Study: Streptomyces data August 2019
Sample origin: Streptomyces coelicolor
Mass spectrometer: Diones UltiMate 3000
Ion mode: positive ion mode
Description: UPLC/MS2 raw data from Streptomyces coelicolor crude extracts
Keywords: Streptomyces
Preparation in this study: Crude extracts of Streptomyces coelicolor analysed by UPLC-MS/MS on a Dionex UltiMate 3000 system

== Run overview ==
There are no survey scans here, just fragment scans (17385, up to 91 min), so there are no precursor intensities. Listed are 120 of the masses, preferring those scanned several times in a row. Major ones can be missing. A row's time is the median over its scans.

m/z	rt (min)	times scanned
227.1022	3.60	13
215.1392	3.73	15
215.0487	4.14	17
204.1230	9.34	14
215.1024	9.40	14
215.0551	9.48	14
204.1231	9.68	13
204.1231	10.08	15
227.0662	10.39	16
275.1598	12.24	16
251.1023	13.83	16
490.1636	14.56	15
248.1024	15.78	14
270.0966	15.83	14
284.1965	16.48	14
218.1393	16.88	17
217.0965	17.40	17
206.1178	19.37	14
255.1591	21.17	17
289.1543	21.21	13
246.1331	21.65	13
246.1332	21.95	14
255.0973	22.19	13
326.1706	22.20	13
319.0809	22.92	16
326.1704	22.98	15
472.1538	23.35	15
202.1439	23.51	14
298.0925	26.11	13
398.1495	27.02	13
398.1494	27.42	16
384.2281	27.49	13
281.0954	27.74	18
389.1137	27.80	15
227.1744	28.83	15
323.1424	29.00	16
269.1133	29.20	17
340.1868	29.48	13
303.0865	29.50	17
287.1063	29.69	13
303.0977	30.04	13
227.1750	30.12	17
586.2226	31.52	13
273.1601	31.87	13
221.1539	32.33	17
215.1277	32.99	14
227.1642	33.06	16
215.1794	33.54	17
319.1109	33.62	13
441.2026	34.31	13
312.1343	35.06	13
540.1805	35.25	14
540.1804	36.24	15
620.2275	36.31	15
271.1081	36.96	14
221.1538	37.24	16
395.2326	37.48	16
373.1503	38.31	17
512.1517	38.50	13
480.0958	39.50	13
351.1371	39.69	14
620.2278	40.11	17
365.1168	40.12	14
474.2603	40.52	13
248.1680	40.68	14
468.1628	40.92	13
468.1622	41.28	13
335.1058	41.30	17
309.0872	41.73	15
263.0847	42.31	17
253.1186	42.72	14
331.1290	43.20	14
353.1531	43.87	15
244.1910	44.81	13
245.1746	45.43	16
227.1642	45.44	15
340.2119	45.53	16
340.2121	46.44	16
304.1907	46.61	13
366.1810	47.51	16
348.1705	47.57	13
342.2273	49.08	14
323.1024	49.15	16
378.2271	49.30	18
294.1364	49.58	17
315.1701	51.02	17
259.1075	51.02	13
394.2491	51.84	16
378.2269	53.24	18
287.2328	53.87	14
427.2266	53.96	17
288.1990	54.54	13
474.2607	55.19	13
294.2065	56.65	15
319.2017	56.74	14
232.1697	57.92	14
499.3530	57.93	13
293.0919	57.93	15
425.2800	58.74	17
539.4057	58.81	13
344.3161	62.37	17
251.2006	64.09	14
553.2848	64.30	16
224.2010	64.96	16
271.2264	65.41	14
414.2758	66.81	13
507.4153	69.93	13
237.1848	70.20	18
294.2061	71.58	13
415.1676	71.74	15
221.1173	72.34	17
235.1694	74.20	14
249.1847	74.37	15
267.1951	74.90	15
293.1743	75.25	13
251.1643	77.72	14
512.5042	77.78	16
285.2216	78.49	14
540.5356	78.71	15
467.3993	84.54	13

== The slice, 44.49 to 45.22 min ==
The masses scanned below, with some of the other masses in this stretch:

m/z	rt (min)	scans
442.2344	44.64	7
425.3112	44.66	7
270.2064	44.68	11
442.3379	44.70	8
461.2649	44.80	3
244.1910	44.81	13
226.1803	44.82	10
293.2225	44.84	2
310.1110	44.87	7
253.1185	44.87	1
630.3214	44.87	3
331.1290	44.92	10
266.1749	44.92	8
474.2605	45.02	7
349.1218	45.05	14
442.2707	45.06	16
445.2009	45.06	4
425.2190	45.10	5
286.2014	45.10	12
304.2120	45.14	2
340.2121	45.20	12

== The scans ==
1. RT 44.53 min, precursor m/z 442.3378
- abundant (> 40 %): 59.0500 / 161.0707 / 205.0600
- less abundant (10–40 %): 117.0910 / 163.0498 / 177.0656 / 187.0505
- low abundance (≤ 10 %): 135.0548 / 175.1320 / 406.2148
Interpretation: Likely PPG (7), CC(O)COC(C)COC(C)COC(C)COC(C)COC(C)COC(C)CO (C21H44O8, [M+NH4]+).

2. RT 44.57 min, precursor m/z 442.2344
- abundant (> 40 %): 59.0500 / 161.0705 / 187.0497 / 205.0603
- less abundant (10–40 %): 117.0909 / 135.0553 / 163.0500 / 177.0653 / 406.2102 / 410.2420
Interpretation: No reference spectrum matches. Formula candidates: C24H32N3O5+ 0.31. Mass differences fit 2 H2O to 406.2102. Small ions: 59.0500 C3H7O+.

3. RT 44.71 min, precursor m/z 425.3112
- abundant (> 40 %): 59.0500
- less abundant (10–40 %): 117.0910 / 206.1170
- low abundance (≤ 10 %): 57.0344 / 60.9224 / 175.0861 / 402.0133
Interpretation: Comes out with scan 1, and together they fit one molecule, C21H44O8, as [M+NH4]+ there and [M+H]+ here. Best structure, with high confidence: PPG (7), CC(O)COC(C)COC(C)COC(C)COC(C)COC(C)COC(C)CO (C21H44O8, [M+H]+).
Chance of each structure for C21H44O8 [M+H]+: PPG (7), CC(O)COC(C)COC(C)COC(C)COC(C)COC(C)COC(C)CO 95%; none of these 5%
Annotated peaks: 117.0910 C6H13O2+; 59.0500 C3H7O+; 57.0344 C3H5O+

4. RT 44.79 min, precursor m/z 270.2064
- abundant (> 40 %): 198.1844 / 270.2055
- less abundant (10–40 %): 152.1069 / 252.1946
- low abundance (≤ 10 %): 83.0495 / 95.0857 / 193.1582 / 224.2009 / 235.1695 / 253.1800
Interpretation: C15H28NO3+; most likely C15H27NO3 as [M+H]+. No structure assigned.
Chance of each structure for C15H27NO3 [M+H]+: 12-(prop-2-enoylamino)dodecanoic acid, C=CC(=O)NCCCCCCCCCCCC(=O)O 43%; none of these 57%
Annotated peaks: 270.2055 precursor; 253.1800 C15H25O3+ (NH3 lost); 252.1946 C15H26NO2+ (H2O lost); 235.1695 C15H23O2+ (H2O + NH3 lost); 224.2009 C14H26NO+ (CH2O2 lost); 198.1844 C12H24NO+ (C3H4O2 lost); 193.1582 C13H21O+ (C2H7NO2 lost); 152.1069 C9H14NO+ (C6H14O2 lost); 95.0857 C7H11+ (C8H17NO3 lost); 83.0495 C5H7O+ (C10H21NO2 lost)

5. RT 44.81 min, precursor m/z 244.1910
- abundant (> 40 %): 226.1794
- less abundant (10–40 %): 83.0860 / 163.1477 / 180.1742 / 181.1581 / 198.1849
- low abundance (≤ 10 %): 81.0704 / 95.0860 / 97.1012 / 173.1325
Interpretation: C13H26NO3+; most likely C13H25NO3 as [M+H]+. No structure assigned.
Chance of each structure for C13H25NO3 [M+H]+: 13-amino-13-oxotridecanoic acid, NC(=O)CCCCCCCCCCCC(=O)O (in silico) 21%; none of these 79%
Annotated peaks: 226.1794 C13H24NO2+ (H2O lost); 198.1849 C12H24NO+ (CH2O2 lost); 181.1581 C12H21O+ (CH5NO2 lost); 180.1742 C12H22N+ (CH2O2 + H2O lost); 173.1325 C13H17+; 163.1477 C12H19+; 97.1012 C7H13+ (C6H13NO3 lost); 95.0860 C7H11+ (C6H15NO3 lost); 83.0860 C6H11+ (C7H15NO3 lost); 81.0704 C6H9+ (C7H17NO3 lost)

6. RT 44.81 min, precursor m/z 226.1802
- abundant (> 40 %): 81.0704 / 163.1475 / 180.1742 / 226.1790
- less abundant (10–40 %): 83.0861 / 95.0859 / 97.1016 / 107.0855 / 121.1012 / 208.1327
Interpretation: Elutes with scan 5, and the two masses fit one molecule, C13H25NO3, as [M+H]+ there and [M+H-H2O]+ here. The ion is then C13H24NO2+.
Annotated peaks: 226.1790 precursor; 180.1742 C12H22N+ (CH2O2 lost); 163.1475 C12H19+ (CH5NO2 lost); 121.1012 C9H13+ (C4H11NO2 lost); 107.0855 C8H11+ (C5H13NO2 lost); 97.1016 C7H13+ (C6H11NO2 lost); 95.0859 C7H11+ (C6H13NO2 lost); 83.0861 C6H11+ (C7H13NO2 lost); 81.0704 C6H9+ (C7H15NO2 lost)

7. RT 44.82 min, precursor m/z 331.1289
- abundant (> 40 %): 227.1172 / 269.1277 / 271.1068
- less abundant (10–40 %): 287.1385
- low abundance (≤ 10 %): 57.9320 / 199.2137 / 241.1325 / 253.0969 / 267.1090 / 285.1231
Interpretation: C17H19N2O5+; most likely C17H18N2O5 as [M+H]+. No structure assigned.
Annotated peaks: 287.1385 C16H19N2O3+ (CO2 lost); 285.1231 C16H17N2O3+ (CH2O2 lost); 271.1068 C15H15N2O3+ (C2H4O2 lost); 269.1277 C16H17N2O2+ (CH2O3 lost); 253.0969 C15H13N2O2+ (C2H6O3 lost); 241.1325 C15H17N2O+ (C2H2O4 lost); 227.1172 C14H15N2O+ (C3H4O4 lost)

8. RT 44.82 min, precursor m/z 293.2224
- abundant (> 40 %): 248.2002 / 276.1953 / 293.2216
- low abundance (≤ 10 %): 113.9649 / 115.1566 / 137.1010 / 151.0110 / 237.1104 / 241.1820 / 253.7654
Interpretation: Best ion formula, uncertain: C17H29N2O2+.
Annotated peaks: 293.2216 precursor; 276.1953 C17H26NO2+ (NH3 lost); 248.2002 C16H26NO+ (CH3NO lost)

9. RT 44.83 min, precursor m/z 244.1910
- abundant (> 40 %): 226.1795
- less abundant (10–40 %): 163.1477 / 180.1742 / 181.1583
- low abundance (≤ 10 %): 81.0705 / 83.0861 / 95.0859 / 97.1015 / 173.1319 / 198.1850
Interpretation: C13H26NO3+; most likely C13H25NO3 as [M+H]+. No structure assigned. Class: Fatty Acyls.
Chance of each structure for C13H25NO3 [M+H]+: 13-amino-13-oxotridecanoic acid, NC(=O)CCCCCCCCCCCC(=O)O (in silico) 21%; none of these 79%
Annotated peaks: 226.1795 C13H24NO2+ (H2O lost); 198.1850 C12H24NO+ (CH2O2 lost); 181.1583 C12H21O+ (CH5NO2 lost); 180.1742 C12H22N+ (CH2O2 + H2O lost); 173.1319 C13H17+; 163.1477 C12H19+; 97.1015 C7H13+ (C6H13NO3 lost); 95.0859 C7H11+ (C6H15NO3 lost); 83.0861 C6H11+ (C7H15NO3 lost); 81.0705 C6H9+ (C7H17NO3 lost)

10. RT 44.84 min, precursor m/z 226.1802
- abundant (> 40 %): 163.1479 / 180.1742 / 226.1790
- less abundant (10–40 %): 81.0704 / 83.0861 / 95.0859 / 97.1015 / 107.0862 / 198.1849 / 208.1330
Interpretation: Elutes with scan 5, and the two masses fit one molecule, C13H25NO3, as [M+H]+ there and [M+H-H2O]+ here. So this ion is probably C13H24NO2+.
Annotated peaks: 226.1790 precursor; 180.1742 C12H22N+ (CH2O2 lost); 163.1479 C12H19+ (CH5NO2 lost); 107.0862 C8H11+ (C5H13NO2 lost); 97.1015 C7H13+ (C6H11NO2 lost); 95.0859 C7H11+ (C6H13NO2 lost); 83.0861 C6H11+ (C7H13NO2 lost); 81.0704 C6H9+ (C7H15NO2 lost)

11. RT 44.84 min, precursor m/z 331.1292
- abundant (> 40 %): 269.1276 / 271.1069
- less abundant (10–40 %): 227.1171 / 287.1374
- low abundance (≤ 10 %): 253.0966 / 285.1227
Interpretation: C17H19N2O5+; most likely C17H18N2O5 as [M+H]+. No structure assigned.
Annotated peaks: 287.1374 C16H19N2O3+ (CO2 lost); 285.1227 C16H17N2O3+ (CH2O2 lost); 271.1069 C15H15N2O3+ (C2H4O2 lost); 269.1276 C16H17N2O2+ (CH2O3 lost); 253.0966 C15H13N2O2+ (C2H6O3 lost); 227.1171 C14H15N2O+ (C3H4O4 lost)

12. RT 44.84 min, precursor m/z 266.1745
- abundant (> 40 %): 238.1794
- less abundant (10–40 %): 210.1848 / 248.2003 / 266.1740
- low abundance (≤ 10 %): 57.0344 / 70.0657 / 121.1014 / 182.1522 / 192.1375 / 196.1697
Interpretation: Composition C15H24NO3+; not identified further.
Annotated peaks: 266.1740 precursor; 238.1794 C14H24NO2+ (CO lost); 210.1848 C13H24NO+ (C2O2 lost); 196.1697 C12H22NO+ (C3H2O2 lost); 192.1375 C12H18NO+ (C3H6O2 lost); 182.1522 C11H20NO+ (C4H4O2 lost); 121.1014 C9H13+ (C6H11NO3 lost); 70.0657 C4H8N+ (C11H16O3 lost); 57.0344 C3H5O+

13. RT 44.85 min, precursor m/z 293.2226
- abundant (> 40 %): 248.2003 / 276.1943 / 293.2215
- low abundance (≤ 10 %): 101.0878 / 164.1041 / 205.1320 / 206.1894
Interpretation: C17H29N2O2+; most likely C17H28N2O2 as [M+H]+. No structure assigned.
Annotated peaks: 293.2215 precursor; 276.1943 C17H26NO2+ (NH3 lost); 248.2003 C16H26NO+ (CH3NO lost); 206.1894 C14H24N+ (C3H5NO2 lost); 205.1320 C12H17N2O+ (C5H12O lost)

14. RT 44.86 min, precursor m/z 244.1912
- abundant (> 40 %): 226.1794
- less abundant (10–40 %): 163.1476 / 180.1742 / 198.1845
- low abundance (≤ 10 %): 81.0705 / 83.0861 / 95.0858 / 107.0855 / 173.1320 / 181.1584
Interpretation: C13H26NO3+; most likely C13H25NO3 as [M+H]+. No structure assigned. Class: Fatty Acyls.
Chance of each structure for C13H25NO3 [M+H]+: 13-amino-13-oxotridecanoic acid, NC(=O)CCCCCCCCCCCC(=O)O (in silico) 21%; none of these 79%
Annotated peaks: 226.1794 C13H24NO2+ (H2O lost); 198.1845 C12H24NO+ (CH2O2 lost); 181.1584 C12H21O+ (CH5NO2 lost); 180.1742 C12H22N+ (CH2O2 + H2O lost); 173.1320 C13H17+; 163.1476 C12H19+; 107.0855 C8H11+; 95.0858 C7H11+ (C6H15NO3 lost); 83.0861 C6H11+ (C7H15NO3 lost); 81.0705 C6H9+ (C7H17NO3 lost)

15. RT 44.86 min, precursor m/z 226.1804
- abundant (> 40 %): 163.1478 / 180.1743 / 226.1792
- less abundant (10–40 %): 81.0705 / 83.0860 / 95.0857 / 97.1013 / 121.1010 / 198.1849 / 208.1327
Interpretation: Comes out with scan 5, and together they fit one molecule, C13H25NO3, as [M+H]+ there and [M+H-H2O]+ here. So this ion is probably C13H24NO2+.
Annotated peaks: 226.1792 precursor; 198.1849 C12H24NO+ (CO lost); 180.1743 C12H22N+ (CH2O2 lost); 163.1478 C12H19+ (CH5NO2 lost); 121.1010 C9H13+ (C4H11NO2 lost); 97.1013 C7H13+ (C6H11NO2 lost); 95.0857 C7H11+ (C6H13NO2 lost); 83.0860 C6H11+ (C7H13NO2 lost); 81.0705 C6H9+ (C7H15NO2 lost)

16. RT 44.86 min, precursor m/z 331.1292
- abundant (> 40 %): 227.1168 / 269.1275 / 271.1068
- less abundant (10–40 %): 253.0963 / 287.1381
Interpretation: C17H19N2O5+; most likely C17H18N2O5 as [M+H]+. No structure assigned.
Annotated peaks: 287.1381 C16H19N2O3+ (CO2 lost); 271.1068 C15H15N2O3+ (C2H4O2 lost); 269.1275 C16H17N2O2+ (CH2O3 lost); 253.0963 C15H13N2O2+ (C2H6O3 lost); 227.1168 C14H15N2O+ (C3H4O4 lost)

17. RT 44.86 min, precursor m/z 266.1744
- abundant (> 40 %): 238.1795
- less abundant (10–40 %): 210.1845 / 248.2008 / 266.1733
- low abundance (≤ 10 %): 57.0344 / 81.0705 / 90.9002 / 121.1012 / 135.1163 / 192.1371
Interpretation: Composition C15H24NO3+; not identified further.
Annotated peaks: 266.1733 precursor; 238.1795 C14H24NO2+ (CO lost); 210.1845 C13H24NO+ (C2O2 lost); 192.1371 C12H18NO+ (C3H6O2 lost); 135.1163 C10H15+ (C5H9NO3 lost); 121.1012 C9H13+ (C6H11NO3 lost); 81.0705 C6H9+ (C9H15NO3 lost); 57.0344 C3H5O+

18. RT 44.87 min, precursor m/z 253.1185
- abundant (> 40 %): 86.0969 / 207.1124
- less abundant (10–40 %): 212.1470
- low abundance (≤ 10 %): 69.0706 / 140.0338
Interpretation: C12H17N2O4+; most likely C12H16N2O4 as [M+H]+. No structure assigned. Class: Carboxylic acids and derivatives.
Chance of each structure for C12H16N2O4 [M+H]+: CCC(C)C(NC(=O)c1ncccc1O)C(=O)O 16%; none of these 84%
Annotated peaks: 207.1124 C11H15N2O2+ (CH2O2 lost); 140.0338 C6H6NO3+ (C6H11NO lost); 86.0969 C5H12N+ (C7H5NO4 lost); 69.0706 C5H9+ (C7H8N2O4 lost)

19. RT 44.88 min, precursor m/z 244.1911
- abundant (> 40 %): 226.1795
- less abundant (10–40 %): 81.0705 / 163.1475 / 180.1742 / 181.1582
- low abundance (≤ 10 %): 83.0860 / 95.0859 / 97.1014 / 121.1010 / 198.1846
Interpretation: C13H26NO3+; most likely C13H25NO3 as [M+H]+. No structure assigned.
Chance of each structure for C13H25NO3 [M+H]+: 13-amino-13-oxotridecanoic acid, NC(=O)CCCCCCCCCCCC(=O)O (in silico) 21%; none of these 79%
Annotated peaks: 226.1795 C13H24NO2+ (H2O lost); 198.1846 C12H24NO+ (CH2O2 lost); 181.1582 C12H21O+ (CH5NO2 lost); 180.1742 C12H22N+ (CH2O2 + H2O lost); 163.1475 C12H19+; 121.1010 C9H13+; 97.1014 C7H13+ (C6H13NO3 lost); 95.0859 C7H11+ (C6H15NO3 lost); 83.0860 C6H11+ (C7H15NO3 lost); 81.0705 C6H9+ (C7H17NO3 lost)

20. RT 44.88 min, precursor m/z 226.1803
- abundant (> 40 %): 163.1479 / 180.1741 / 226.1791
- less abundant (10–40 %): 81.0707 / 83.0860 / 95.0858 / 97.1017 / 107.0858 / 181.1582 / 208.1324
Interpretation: Elutes with scan 5, and the two masses fit one molecule, C13H25NO3, as [M+H]+ there and [M+H-H2O]+ here. So this ion is probably C13H24NO2+.
Annotated peaks: 226.1791 precursor; 181.1582 C12H21O+ (CH3NO lost); 180.1741 C12H22N+ (CH2O2 lost); 163.1479 C12H19+ (CH5NO2 lost); 107.0858 C8H11+ (C5H13NO2 lost); 97.1017 C7H13+ (C6H11NO2 lost); 95.0858 C7H11+ (C6H13NO2 lost); 83.0860 C6H11+ (C7H13NO2 lost); 81.0707 C6H9+ (C7H15NO2 lost)

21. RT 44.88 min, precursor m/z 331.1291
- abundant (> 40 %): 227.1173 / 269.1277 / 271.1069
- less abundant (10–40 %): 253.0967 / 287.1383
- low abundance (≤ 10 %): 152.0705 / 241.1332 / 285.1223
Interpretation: C17H19N2O5+; most likely C17H18N2O5 as [M+H]+. No structure assigned.
Annotated peaks: 287.1383 C16H19N2O3+ (CO2 lost); 285.1223 C16H17N2O3+ (CH2O2 lost); 271.1069 C15H15N2O3+ (C2H4O2 lost); 269.1277 C16H17N2O2+ (CH2O3 lost); 253.0967 C15H13N2O2+ (C2H6O3 lost); 241.1332 C15H17N2O+ (C2H2O4 lost); 227.1173 C14H15N2O+ (C3H4O4 lost); 152.0705 C8H10NO2+ (C9H9NO3 lost)

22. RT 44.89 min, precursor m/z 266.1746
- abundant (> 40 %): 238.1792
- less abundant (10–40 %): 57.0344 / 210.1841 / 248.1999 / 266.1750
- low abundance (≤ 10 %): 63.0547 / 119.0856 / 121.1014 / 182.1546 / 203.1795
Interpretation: Composition C15H24NO3+; not identified further.
Annotated peaks: 266.1750 precursor; 238.1792 C14H24NO2+ (CO lost); 210.1841 C13H24NO+ (C2O2 lost); 182.1546 C11H20NO+ (C4H4O2 lost); 121.1014 C9H13+ (C6H11NO3 lost); 119.0856 C9H11+ (C6H13NO3 lost); 57.0344 C3H5O+

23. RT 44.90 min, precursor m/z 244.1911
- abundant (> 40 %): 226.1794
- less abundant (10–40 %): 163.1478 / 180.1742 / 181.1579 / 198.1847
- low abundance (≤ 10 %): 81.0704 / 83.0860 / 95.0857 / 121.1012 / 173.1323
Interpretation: C13H26NO3+; most likely C13H25NO3 as [M+H]+. No structure assigned.
Chance of each structure for C13H25NO3 [M+H]+: 13-amino-13-oxotridecanoic acid, NC(=O)CCCCCCCCCCCC(=O)O (in silico) 21%; none of these 79%
Annotated peaks: 226.1794 C13H24NO2+ (H2O lost); 198.1847 C12H24NO+ (CH2O2 lost); 181.1579 C12H21O+ (CH5NO2 lost); 180.1742 C12H22N+ (CH2O2 + H2O lost); 173.1323 C13H17+; 163.1478 C12H19+; 121.1012 C9H13+; 95.0857 C7H11+ (C6H15NO3 lost); 83.0860 C6H11+ (C7H15NO3 lost); 81.0704 C6H9+ (C7H17NO3 lost)

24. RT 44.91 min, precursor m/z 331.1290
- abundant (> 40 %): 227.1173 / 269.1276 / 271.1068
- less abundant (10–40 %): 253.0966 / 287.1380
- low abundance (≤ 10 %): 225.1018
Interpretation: C17H19N2O5+; most likely C17H18N2O5 as [M+H]+. No structure assigned.
Annotated peaks: 287.1380 C16H19N2O3+ (CO2 lost); 271.1068 C15H15N2O3+ (C2H4O2 lost); 269.1276 C16H17N2O2+ (CH2O3 lost); 253.0966 C15H13N2O2+ (C2H6O3 lost); 227.1173 C14H15N2O+ (C3H4O4 lost); 225.1018 C14H13N2O+ (C3H6O4 lost)

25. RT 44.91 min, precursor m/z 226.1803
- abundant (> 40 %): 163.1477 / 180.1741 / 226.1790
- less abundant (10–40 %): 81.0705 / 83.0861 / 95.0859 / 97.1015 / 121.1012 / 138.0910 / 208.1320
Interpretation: Elutes with scan 5, and together they fit one molecule, C13H25NO3, as [M+H]+ there and [M+H-H2O]+ here. That would make the ion C13H24NO2+.
Annotated peaks: 226.1790 precursor; 180.1741 C12H22N+ (CH2O2 lost); 163.1477 C12H19+ (CH5NO2 lost); 138.0910 C8H12NO+ (C5H12O lost); 121.1012 C9H13+ (C4H11NO2 lost); 97.1015 C7H13+ (C6H11NO2 lost); 95.0859 C7H11+ (C6H13NO2 lost); 83.0861 C6H11+ (C7H13NO2 lost); 81.0705 C6H9+ (C7H15NO2 lost)

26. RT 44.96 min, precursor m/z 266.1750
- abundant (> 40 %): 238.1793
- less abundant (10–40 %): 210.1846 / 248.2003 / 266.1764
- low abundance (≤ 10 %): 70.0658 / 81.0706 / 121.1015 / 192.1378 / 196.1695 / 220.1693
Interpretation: Composition C15H24NO3+; not identified further.
Annotated peaks: 266.1764 precursor; 238.1793 C14H24NO2+ (CO lost); 220.1693 C14H22NO+ (CH2O2 lost); 210.1846 C13H24NO+ (C2O2 lost); 196.1695 C12H22NO+ (C3H2O2 lost); 192.1378 C12H18NO+ (C3H6O2 lost); 121.1015 C9H13+ (C6H11NO3 lost); 81.0706 C6H9+ (C9H15NO3 lost); 70.0658 C4H8N+ (C11H16O3 lost)

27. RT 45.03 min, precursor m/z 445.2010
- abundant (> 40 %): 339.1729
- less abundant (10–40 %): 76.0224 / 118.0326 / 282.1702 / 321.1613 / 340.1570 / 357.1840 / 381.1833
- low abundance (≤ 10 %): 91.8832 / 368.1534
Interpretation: Best ion formula, uncertain: C20H33N2O7S+.
Annotated peaks: 381.1833 C19H29N2O4S+ (CH2O2 + H2O lost); 368.1534 C18H26NO5S+ (C2H7NO2 lost); 357.1840 C17H29N2O4S+ (C3H4O3 lost); 340.1570 C17H26NO4S+ (C3H7NO3 lost); 339.1729 C17H27N2O3S+ (C3H6O4 lost); 321.1613 C17H25N2O2S+ (C3H8O5 lost); 282.1702 C15H24NO4+ (C5H9NO3S lost); 118.0326 C4H8NOS+; 76.0224 C2H6NS+

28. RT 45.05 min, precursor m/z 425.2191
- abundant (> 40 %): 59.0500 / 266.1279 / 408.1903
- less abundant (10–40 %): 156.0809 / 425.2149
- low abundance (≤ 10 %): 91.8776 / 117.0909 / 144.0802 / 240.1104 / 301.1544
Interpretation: Best ion formula, uncertain: C23H29N4O4+.
Annotated peaks: 425.2149 precursor; 408.1903 C23H26N3O4+ (NH3 lost); 301.1544 C17H21N2O3+ (C6H8N2O lost); 266.1279 C16H16N3O+ (C7H13NO3 lost); 156.0809 C11H10N+; 144.0802 C10H10N+; 117.0909 C6H13O2+; 59.0500 C3H7O+

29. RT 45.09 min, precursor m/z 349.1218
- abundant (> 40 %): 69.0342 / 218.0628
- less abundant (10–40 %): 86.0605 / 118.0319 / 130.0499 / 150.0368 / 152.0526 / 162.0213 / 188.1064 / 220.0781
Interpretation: C17H21N2O4S+; most likely C17H20N2O4S as [M+H]+. No structure assigned.
Annotated peaks: 220.0781 C12H14NOS+ (C5H7NO3 lost); 218.0628 C12H12NOS+ (C5H9NO3 lost); 188.1064 C12H14NO+ (C5H7NO3S lost); 162.0213 C5H8NO3S+ (C12H13NO lost); 152.0526 C8H10NS+ (C9H11NO4 lost); 150.0368 C8H8NS+ (C9H13NO4 lost); 130.0499 C5H8NO3+; 118.0319 C4H8NOS+; 86.0605 C4H8NO+; 69.0342 C4H5O+

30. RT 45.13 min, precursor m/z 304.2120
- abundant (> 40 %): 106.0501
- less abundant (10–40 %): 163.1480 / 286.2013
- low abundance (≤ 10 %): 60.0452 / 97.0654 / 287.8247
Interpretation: C15H30NO5+; most likely C15H29NO5 as [M+H]+. No structure assigned.
Annotated peaks: 286.2013 C15H28NO4+ (H2O lost); 163.1480 C12H19+; 106.0501 C3H8NO3+ (C12H22O2 lost); 97.0654 C6H9O+; 60.0452 C2H6NO+

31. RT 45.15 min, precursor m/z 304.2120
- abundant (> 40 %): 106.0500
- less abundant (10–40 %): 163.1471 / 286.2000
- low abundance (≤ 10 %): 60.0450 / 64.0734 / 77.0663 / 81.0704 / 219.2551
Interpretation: C15H30NO5+; most likely C15H29NO5 as [M+H]+. No structure assigned.
Annotated peaks: 286.2000 C15H28NO4+ (H2O lost); 163.1471 C12H19+; 106.0500 C3H8NO3+ (C12H22O2 lost); 81.0704 C6H9+; 60.0450 C2H6NO+

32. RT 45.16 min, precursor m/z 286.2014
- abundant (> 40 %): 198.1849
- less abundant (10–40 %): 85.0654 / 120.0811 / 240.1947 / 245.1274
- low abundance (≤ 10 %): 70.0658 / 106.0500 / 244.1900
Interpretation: Best ion formula, uncertain: C15H28NO4+. Class: Carboxylic acids and derivatives.
Annotated peaks: 244.1900 C13H26NO3+ (C2H2O lost); 240.1947 C14H26NO2+ (CH2O2 lost); 198.1849 C12H24NO+ (C3H4O3 lost); 120.0811 C8H10N+; 106.0500 C3H8NO3+ (C12H20O lost); 85.0654 C5H9O+; 70.0658 C4H8N+

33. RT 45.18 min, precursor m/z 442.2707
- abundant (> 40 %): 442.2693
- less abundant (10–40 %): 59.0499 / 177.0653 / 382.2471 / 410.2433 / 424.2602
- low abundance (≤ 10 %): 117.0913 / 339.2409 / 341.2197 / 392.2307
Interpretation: C25H36N3O4+ fits the precursor's mass; [M+H]+ of C25H35N3O4. Structure not assigned.
Annotated peaks: 442.2693 precursor; 424.2602 C25H34N3O3+ (H2O lost); 410.2433 C24H32N3O3+ (CH4O lost); 392.2307 C24H30N3O2+; 382.2471 C23H32N3O2+ (C2H4O2 lost); 341.2197 C21H29N2O2+ (C4H7NO2 lost); 339.2409 C22H31N2O+ (C3H5NO3 lost); 177.0653 C9H9N2O2+; 117.0913 C6H13O2+; 59.0499 C3H7O+

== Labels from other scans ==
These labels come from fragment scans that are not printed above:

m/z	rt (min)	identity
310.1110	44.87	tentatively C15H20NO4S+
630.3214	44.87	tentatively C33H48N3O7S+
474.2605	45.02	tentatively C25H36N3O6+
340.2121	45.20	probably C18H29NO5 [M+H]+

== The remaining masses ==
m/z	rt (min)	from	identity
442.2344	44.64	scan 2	unassigned
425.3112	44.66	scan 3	PPG (7), C21H44O8 [M+H]+, usually a lab contaminant
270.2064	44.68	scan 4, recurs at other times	probably C15H27NO3 [M+H]+ (perhaps background, or a peak's tail)
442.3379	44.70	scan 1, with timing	probably [M+NH4]+ of the molecule that gives 425.3112 (PPG (7)), usually a lab contaminant
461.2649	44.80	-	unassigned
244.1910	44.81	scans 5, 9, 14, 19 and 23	probably C13H25NO3 [M+H]+
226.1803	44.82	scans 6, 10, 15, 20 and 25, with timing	probably [M+H-H2O]+ of the molecule that gives 244.1910 (C13H25NO3)
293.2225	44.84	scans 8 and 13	probably C17H28N2O2 [M+H]+
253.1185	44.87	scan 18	probably C12H16N2O4 [M+H]+
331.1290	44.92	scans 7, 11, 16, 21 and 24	probably C17H18N2O5 [M+H]+
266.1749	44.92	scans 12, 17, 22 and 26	C15H24NO3+
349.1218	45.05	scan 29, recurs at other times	probably C17H20N2O4S [M+H]+ (perhaps background, or a peak's tail)
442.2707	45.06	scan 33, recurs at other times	probably C25H35N3O4 [M+H]+ (perhaps background, or a peak's tail)
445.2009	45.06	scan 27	tentatively C20H33N2O7S+
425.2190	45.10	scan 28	tentatively C23H29N4O4+
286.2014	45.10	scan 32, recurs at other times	tentatively C15H28NO4+ (perhaps background, or a peak's tail)
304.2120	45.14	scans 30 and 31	probably C15H29NO5 [M+H]+

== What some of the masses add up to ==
- At 44.66 min, 2 masses probably come from one molecule, PPG (7) (C21H44O8), usually a lab contaminant: 425.3112 [M+H]+ and 442.3379 [M+NH4]+.
- At 44.81 min, 2 masses probably come from one molecule, C13H25NO3: 244.1910 [M+H]+ and 226.1803 [M+H-H2O]+.